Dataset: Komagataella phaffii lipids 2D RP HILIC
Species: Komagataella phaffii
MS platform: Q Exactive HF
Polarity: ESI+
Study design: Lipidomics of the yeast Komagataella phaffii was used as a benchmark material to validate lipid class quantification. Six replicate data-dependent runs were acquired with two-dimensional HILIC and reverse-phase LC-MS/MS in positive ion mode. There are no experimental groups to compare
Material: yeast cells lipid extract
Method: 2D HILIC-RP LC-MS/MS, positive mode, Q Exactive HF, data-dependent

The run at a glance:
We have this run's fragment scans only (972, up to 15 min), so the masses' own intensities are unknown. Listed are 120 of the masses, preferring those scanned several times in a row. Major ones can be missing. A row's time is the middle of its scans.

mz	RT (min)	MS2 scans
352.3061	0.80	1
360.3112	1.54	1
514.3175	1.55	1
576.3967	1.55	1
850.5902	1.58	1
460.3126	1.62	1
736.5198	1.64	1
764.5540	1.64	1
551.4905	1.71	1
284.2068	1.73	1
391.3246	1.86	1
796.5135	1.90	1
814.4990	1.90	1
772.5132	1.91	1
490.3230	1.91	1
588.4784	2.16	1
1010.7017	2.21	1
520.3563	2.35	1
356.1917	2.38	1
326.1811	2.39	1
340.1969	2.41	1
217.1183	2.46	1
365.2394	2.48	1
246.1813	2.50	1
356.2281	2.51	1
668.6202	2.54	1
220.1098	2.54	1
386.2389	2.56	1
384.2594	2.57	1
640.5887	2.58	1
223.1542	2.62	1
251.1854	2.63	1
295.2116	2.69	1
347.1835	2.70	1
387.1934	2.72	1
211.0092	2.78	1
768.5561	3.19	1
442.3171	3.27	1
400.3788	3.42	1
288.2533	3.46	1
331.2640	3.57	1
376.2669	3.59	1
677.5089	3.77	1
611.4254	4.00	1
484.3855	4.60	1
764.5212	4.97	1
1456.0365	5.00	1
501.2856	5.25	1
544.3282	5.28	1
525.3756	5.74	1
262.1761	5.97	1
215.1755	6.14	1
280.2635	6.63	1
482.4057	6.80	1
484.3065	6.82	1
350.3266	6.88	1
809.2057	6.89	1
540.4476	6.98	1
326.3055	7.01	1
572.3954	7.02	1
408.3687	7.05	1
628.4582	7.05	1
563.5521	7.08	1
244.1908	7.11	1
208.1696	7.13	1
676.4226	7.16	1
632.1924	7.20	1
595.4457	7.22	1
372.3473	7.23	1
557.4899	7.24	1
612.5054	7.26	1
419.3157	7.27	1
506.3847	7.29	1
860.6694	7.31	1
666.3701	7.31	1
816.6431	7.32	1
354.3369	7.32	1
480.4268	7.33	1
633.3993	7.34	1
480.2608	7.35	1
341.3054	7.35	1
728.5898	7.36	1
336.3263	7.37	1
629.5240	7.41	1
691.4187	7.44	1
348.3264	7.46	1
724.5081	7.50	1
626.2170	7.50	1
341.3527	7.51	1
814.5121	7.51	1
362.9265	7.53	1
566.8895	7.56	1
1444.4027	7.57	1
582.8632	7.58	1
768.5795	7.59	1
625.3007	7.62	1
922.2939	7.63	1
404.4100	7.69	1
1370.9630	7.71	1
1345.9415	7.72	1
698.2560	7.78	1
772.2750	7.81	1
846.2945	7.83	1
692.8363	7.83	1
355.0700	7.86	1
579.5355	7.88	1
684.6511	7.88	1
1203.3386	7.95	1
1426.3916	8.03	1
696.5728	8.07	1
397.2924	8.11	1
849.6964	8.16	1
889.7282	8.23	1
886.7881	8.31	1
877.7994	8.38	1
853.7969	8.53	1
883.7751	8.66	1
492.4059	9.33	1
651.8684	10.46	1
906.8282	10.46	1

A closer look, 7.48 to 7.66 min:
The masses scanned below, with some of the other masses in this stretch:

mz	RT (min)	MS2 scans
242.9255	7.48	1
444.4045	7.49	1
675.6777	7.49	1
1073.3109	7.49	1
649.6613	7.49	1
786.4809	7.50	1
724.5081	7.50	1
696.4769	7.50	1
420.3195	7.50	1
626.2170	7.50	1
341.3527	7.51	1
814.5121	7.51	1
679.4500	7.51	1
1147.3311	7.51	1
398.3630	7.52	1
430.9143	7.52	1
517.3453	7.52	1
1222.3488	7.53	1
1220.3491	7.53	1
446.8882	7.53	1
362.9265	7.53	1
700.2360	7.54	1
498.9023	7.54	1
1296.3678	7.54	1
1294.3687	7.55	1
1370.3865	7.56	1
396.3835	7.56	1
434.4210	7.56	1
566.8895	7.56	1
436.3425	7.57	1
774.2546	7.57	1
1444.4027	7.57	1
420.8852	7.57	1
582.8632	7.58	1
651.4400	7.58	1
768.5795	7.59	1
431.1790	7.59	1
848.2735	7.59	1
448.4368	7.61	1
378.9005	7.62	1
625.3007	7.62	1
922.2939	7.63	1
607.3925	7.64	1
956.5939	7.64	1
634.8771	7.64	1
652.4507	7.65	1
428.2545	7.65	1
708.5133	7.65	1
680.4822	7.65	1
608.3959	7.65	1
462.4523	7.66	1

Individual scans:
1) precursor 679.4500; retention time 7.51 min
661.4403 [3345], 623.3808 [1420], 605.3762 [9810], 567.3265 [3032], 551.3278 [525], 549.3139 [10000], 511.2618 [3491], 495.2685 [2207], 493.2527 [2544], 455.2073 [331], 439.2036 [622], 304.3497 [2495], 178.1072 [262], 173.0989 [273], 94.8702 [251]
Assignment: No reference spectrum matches. Formula candidates: C32H63N4O11+, score 0.09. Losses from the precursor: H2O to 661.4403.

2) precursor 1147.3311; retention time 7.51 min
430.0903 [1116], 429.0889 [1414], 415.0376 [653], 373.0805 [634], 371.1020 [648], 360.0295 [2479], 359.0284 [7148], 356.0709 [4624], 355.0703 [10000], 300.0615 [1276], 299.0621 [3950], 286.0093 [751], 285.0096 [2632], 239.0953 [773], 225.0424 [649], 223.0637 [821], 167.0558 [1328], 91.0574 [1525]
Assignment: Likely siloxane background ion.

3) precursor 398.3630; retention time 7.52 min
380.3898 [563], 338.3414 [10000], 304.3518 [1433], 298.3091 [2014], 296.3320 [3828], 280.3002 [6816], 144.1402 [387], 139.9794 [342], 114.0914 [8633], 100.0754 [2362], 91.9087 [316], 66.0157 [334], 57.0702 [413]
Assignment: Likely formula C24H47NO3 ([M+H]+, ion C24H48NO3+).
Assigned peaks: 57.0702 = C4H9+; 100.0754 = C5H10NO+; 114.0914 = C6H12NO+; 280.3002 = C19H38N+; 296.3320 = C20H42N+; 298.3091 = C19H40NO+; 338.3414 = C22H44NO+

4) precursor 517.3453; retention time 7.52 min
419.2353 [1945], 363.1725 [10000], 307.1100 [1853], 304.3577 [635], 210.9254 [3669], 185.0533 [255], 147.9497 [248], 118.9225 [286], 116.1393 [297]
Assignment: Tentative composition C31H50O4P+.
Assigned peaks: 307.1100 = C16H20O4P+; 363.1725 = C20H28O4P+; 419.2353 = C24H36O4P+
Ranked candidates for C31H49O4P [M+H]+: CC(C)OP(=O)(Oc1ccc(C(C)(C)C)cc1C(C)(C)C)Oc1ccc(C(C)(C)C)cc1C(C)(C)C (in silico), p=0.12; other, p=0.88

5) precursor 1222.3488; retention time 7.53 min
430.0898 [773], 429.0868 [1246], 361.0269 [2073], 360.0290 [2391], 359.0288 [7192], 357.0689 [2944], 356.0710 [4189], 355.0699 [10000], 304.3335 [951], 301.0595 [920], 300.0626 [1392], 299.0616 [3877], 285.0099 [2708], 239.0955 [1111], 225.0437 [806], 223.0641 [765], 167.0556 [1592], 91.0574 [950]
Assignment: Likely siloxane background ion.

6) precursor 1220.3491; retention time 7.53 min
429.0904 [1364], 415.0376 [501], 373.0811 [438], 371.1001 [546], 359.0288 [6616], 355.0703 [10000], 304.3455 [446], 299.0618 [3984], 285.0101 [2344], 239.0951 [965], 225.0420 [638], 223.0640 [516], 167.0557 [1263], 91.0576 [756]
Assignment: Likely siloxane background ion.

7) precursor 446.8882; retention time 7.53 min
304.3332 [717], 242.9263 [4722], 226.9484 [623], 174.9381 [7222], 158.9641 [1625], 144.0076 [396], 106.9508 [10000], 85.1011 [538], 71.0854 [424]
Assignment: Likely inorganic or metal-containing ion.

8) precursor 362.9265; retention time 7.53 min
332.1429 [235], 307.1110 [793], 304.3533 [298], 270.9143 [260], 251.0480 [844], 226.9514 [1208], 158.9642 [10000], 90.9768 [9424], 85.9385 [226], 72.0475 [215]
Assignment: Likely salt cluster ion.

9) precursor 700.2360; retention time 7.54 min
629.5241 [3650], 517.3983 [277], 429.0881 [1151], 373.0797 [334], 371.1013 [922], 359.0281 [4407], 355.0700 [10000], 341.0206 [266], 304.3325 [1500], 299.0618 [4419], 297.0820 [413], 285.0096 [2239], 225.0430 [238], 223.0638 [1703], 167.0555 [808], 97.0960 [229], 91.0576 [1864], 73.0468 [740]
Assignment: Likely siloxane background ion.

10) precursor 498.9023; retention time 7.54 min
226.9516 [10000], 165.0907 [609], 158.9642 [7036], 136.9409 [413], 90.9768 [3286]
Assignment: Likely salt cluster ion.

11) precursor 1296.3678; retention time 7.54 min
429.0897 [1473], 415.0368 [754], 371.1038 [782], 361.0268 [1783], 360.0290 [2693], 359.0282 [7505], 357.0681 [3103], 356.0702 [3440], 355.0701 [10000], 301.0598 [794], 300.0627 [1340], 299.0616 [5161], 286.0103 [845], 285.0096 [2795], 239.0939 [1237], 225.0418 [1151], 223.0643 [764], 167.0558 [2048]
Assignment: Likely siloxane background ion.

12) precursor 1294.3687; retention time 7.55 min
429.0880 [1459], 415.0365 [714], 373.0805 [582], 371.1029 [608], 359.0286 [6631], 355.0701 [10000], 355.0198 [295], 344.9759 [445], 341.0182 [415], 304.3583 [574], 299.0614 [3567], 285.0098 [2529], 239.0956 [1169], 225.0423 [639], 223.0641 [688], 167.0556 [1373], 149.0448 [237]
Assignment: Likely siloxane background ion.

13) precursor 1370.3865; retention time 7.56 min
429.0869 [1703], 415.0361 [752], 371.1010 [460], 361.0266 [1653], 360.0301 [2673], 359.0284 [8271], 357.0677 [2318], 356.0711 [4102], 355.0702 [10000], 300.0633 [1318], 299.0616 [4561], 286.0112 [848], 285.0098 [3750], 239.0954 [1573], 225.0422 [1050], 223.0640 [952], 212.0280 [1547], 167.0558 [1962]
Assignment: Likely siloxane background ion.

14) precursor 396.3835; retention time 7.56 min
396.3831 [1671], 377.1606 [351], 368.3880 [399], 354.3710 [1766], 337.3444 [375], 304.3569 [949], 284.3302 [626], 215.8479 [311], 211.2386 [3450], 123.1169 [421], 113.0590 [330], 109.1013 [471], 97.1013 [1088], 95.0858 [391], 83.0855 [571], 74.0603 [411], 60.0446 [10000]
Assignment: Tentative composition C25H50NO2+.
Assigned peaks: 60.0446 = C2H6NO+; 74.0603 = C3H8NO+; 83.0855 = C6H11+; 97.1013 = C7H13+; 109.1013 = C8H13+; 123.1169 = C9H15+; 284.3302 = C19H42N+; 396.3831 = C25H50NO2+ (precursor)

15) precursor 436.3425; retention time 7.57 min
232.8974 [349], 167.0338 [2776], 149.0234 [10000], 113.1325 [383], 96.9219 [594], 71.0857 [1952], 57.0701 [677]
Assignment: Likely formula C26H42O4 ([M+NH4]+, ion C26H46NO4+).
Assigned peaks: 57.0701 = C4H9+; 71.0857 = C5H11+; 149.0234 = C8H5O3+; 167.0338 = C8H7O4+
Ranked candidates for C26H42O4 [M+NH4]+: Dinonyl phthalate, CCCCCCCCCOC(=O)c1ccccc1C(=O)OCCCCCCCCC, p=0.11; Octyl decyl phthalate, CCCCCCCCCCOC(=O)c1ccccc1C(=O)OCCCCCCCC, p=0.05; 1-O-heptyl 2-O-undecyl benzene-1,2-dicarboxylate, CCCCCCCCCCCOC(=O)c1ccccc1C(=O)OCCCCCCC, p=0.04; bis(2-ethylheptyl) benzene-1,2-dicarboxylate, CCCCCC(CC)COC(=O)c1ccccc1C(=O)OCC(CC)CCCCC, p=0.03; other, p=0.77

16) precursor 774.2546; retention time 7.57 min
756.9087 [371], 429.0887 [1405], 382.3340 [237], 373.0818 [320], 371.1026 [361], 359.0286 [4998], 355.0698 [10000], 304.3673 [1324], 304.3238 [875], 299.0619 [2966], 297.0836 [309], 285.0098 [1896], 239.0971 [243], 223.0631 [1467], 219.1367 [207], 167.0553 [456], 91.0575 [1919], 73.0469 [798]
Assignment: Likely siloxane background ion.

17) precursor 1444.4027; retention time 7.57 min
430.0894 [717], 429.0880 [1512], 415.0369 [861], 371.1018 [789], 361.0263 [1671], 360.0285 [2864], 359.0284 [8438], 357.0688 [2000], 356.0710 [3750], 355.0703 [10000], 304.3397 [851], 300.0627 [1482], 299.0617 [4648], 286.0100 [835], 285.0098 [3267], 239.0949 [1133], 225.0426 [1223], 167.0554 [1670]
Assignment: Likely siloxane background ion.

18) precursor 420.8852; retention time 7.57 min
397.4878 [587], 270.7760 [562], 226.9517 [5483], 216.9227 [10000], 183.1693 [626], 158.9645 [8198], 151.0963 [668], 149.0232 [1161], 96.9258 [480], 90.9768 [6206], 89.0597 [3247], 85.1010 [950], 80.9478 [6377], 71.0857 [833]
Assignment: Likely inorganic or metal-containing ion.

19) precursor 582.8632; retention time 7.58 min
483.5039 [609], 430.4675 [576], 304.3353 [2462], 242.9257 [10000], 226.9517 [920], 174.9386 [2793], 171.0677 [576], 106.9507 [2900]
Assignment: Likely inorganic or metal-containing ion.

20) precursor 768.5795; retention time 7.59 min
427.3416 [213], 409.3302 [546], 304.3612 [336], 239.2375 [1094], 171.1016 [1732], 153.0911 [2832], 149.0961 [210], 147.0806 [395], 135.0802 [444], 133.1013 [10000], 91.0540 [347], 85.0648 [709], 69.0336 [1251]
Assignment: Likely formula C47H74O7 ([M+NH4]+, ion C47H78NO7+).
Assigned peaks: 69.0336 = C4H5O+; 85.0648 = C5H9O+; 133.1013 = C10H13+; 135.0802 = C9H11O+; 153.0911 = C9H13O2+; 171.1016 = C9H15O3+; 239.2375 = C16H31O+; 409.3302 = C25H45O4+
Ranked candidates for C47H74O7 [M+NH4]+: CCCCCCCCCCCCCCCCCC(=O)OCC(O)C1OC(c2ccc(CCC)cc2)OC2C(CCC)OC(c3ccc(CCC)cc3)OC12 (in silico), p=0.08; CCCCCCCCCCCCCCCCCC(=O)OC(CO)C1OC(c2ccc(CCC)cc2)OC2C(CCC)OC(c3ccc(CCC)cc3)OC12 (in silico), p=0.05; other, p=0.87

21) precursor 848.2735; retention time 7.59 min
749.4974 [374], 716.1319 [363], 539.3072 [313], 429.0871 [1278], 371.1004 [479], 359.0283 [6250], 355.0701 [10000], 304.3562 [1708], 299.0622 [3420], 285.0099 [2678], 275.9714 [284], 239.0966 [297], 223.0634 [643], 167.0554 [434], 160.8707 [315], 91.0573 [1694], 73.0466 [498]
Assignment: Likely siloxane background ion.

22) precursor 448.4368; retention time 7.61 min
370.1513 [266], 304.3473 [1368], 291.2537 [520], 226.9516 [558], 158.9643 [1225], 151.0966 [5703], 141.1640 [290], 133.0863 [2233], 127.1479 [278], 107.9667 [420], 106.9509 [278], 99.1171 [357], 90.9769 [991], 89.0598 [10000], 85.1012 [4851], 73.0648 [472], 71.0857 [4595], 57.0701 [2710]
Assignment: Likely formula C26H54O4 ([M+NH4]+, ion C26H58NO4+).
Assigned peaks: 57.0701 = C4H9+; 71.0857 = C5H11+; 73.0648 = C4H9O+; 85.1012 = C6H13+; 151.0966 = C6H15O4+; 291.2537 = C16H35O4+
Ranked candidates for C26H54O4 [M+NH4]+: 2-[2-(2-icosoxyethoxy)ethoxy]ethanol, CCCCCCCCCCCCCCCCCCCCOCCOCCOCCO, p=0.49; 1-[2-[2-(2-decoxyethoxy)ethoxy]ethoxy]decane, CCCCCCCCCCOCCOCCOCCOCCCCCCCCCC, p=0.07; CC(C)CCCC(C)CCOCCOCCOCCOCCC(C)CCCC(C)C, p=0.05; CC(C)CCCC(C)CCCC(C)CCCC(C)CCOCCOCCOCCO, p=0.05; other, p=0.34

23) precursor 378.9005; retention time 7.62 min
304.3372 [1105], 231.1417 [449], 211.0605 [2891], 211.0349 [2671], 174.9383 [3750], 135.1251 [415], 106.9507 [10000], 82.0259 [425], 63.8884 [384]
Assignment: Likely inorganic or metal-containing ion. This scan alone may not settle the call.

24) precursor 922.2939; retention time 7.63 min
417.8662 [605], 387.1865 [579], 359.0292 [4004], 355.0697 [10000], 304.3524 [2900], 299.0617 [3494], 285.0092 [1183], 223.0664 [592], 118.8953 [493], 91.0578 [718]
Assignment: Likely siloxane background ion.

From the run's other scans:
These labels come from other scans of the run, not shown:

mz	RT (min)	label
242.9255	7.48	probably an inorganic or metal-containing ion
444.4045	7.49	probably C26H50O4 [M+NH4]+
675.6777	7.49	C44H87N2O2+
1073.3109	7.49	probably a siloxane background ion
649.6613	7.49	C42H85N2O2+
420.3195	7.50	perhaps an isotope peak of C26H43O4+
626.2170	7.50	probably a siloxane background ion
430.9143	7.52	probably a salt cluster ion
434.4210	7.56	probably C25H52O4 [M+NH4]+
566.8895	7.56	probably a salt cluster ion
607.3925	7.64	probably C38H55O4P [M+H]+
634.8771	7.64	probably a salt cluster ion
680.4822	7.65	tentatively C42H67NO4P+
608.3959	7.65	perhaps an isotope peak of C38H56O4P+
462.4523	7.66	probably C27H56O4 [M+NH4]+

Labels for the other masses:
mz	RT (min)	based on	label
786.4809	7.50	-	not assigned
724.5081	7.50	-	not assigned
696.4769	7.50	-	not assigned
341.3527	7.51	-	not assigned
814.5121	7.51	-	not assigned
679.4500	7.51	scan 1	not assigned
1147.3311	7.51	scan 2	probably a siloxane background ion
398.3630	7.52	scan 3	probably C24H47NO3 [M+H]+
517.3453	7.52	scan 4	tentatively C31H50O4P+
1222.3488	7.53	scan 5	probably a siloxane background ion
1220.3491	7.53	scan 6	probably a siloxane background ion
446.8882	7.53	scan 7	probably an inorganic or metal-containing ion
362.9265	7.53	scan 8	probably a salt cluster ion
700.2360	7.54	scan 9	probably a siloxane background ion
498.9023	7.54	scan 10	probably a salt cluster ion
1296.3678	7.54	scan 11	probably a siloxane background ion
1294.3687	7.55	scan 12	probably a siloxane background ion
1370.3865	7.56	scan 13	probably a siloxane background ion
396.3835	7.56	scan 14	tentatively C25H50NO2+
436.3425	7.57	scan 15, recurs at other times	probably C26H42O4 [M+NH4]+ (perhaps background, or a peak's tail)
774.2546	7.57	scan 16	probably a siloxane background ion
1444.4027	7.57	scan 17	probably a siloxane background ion
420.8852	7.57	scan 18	probably an inorganic or metal-containing ion
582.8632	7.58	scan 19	probably an inorganic or metal-containing ion
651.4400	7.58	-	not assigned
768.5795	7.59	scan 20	probably C47H74O7 [M+NH4]+
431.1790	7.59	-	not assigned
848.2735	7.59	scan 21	probably a siloxane background ion
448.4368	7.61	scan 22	probably C26H54O4 [M+NH4]+
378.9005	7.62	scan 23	probably an inorganic or metal-containing ion
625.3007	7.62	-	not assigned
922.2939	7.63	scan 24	probably a siloxane background ion
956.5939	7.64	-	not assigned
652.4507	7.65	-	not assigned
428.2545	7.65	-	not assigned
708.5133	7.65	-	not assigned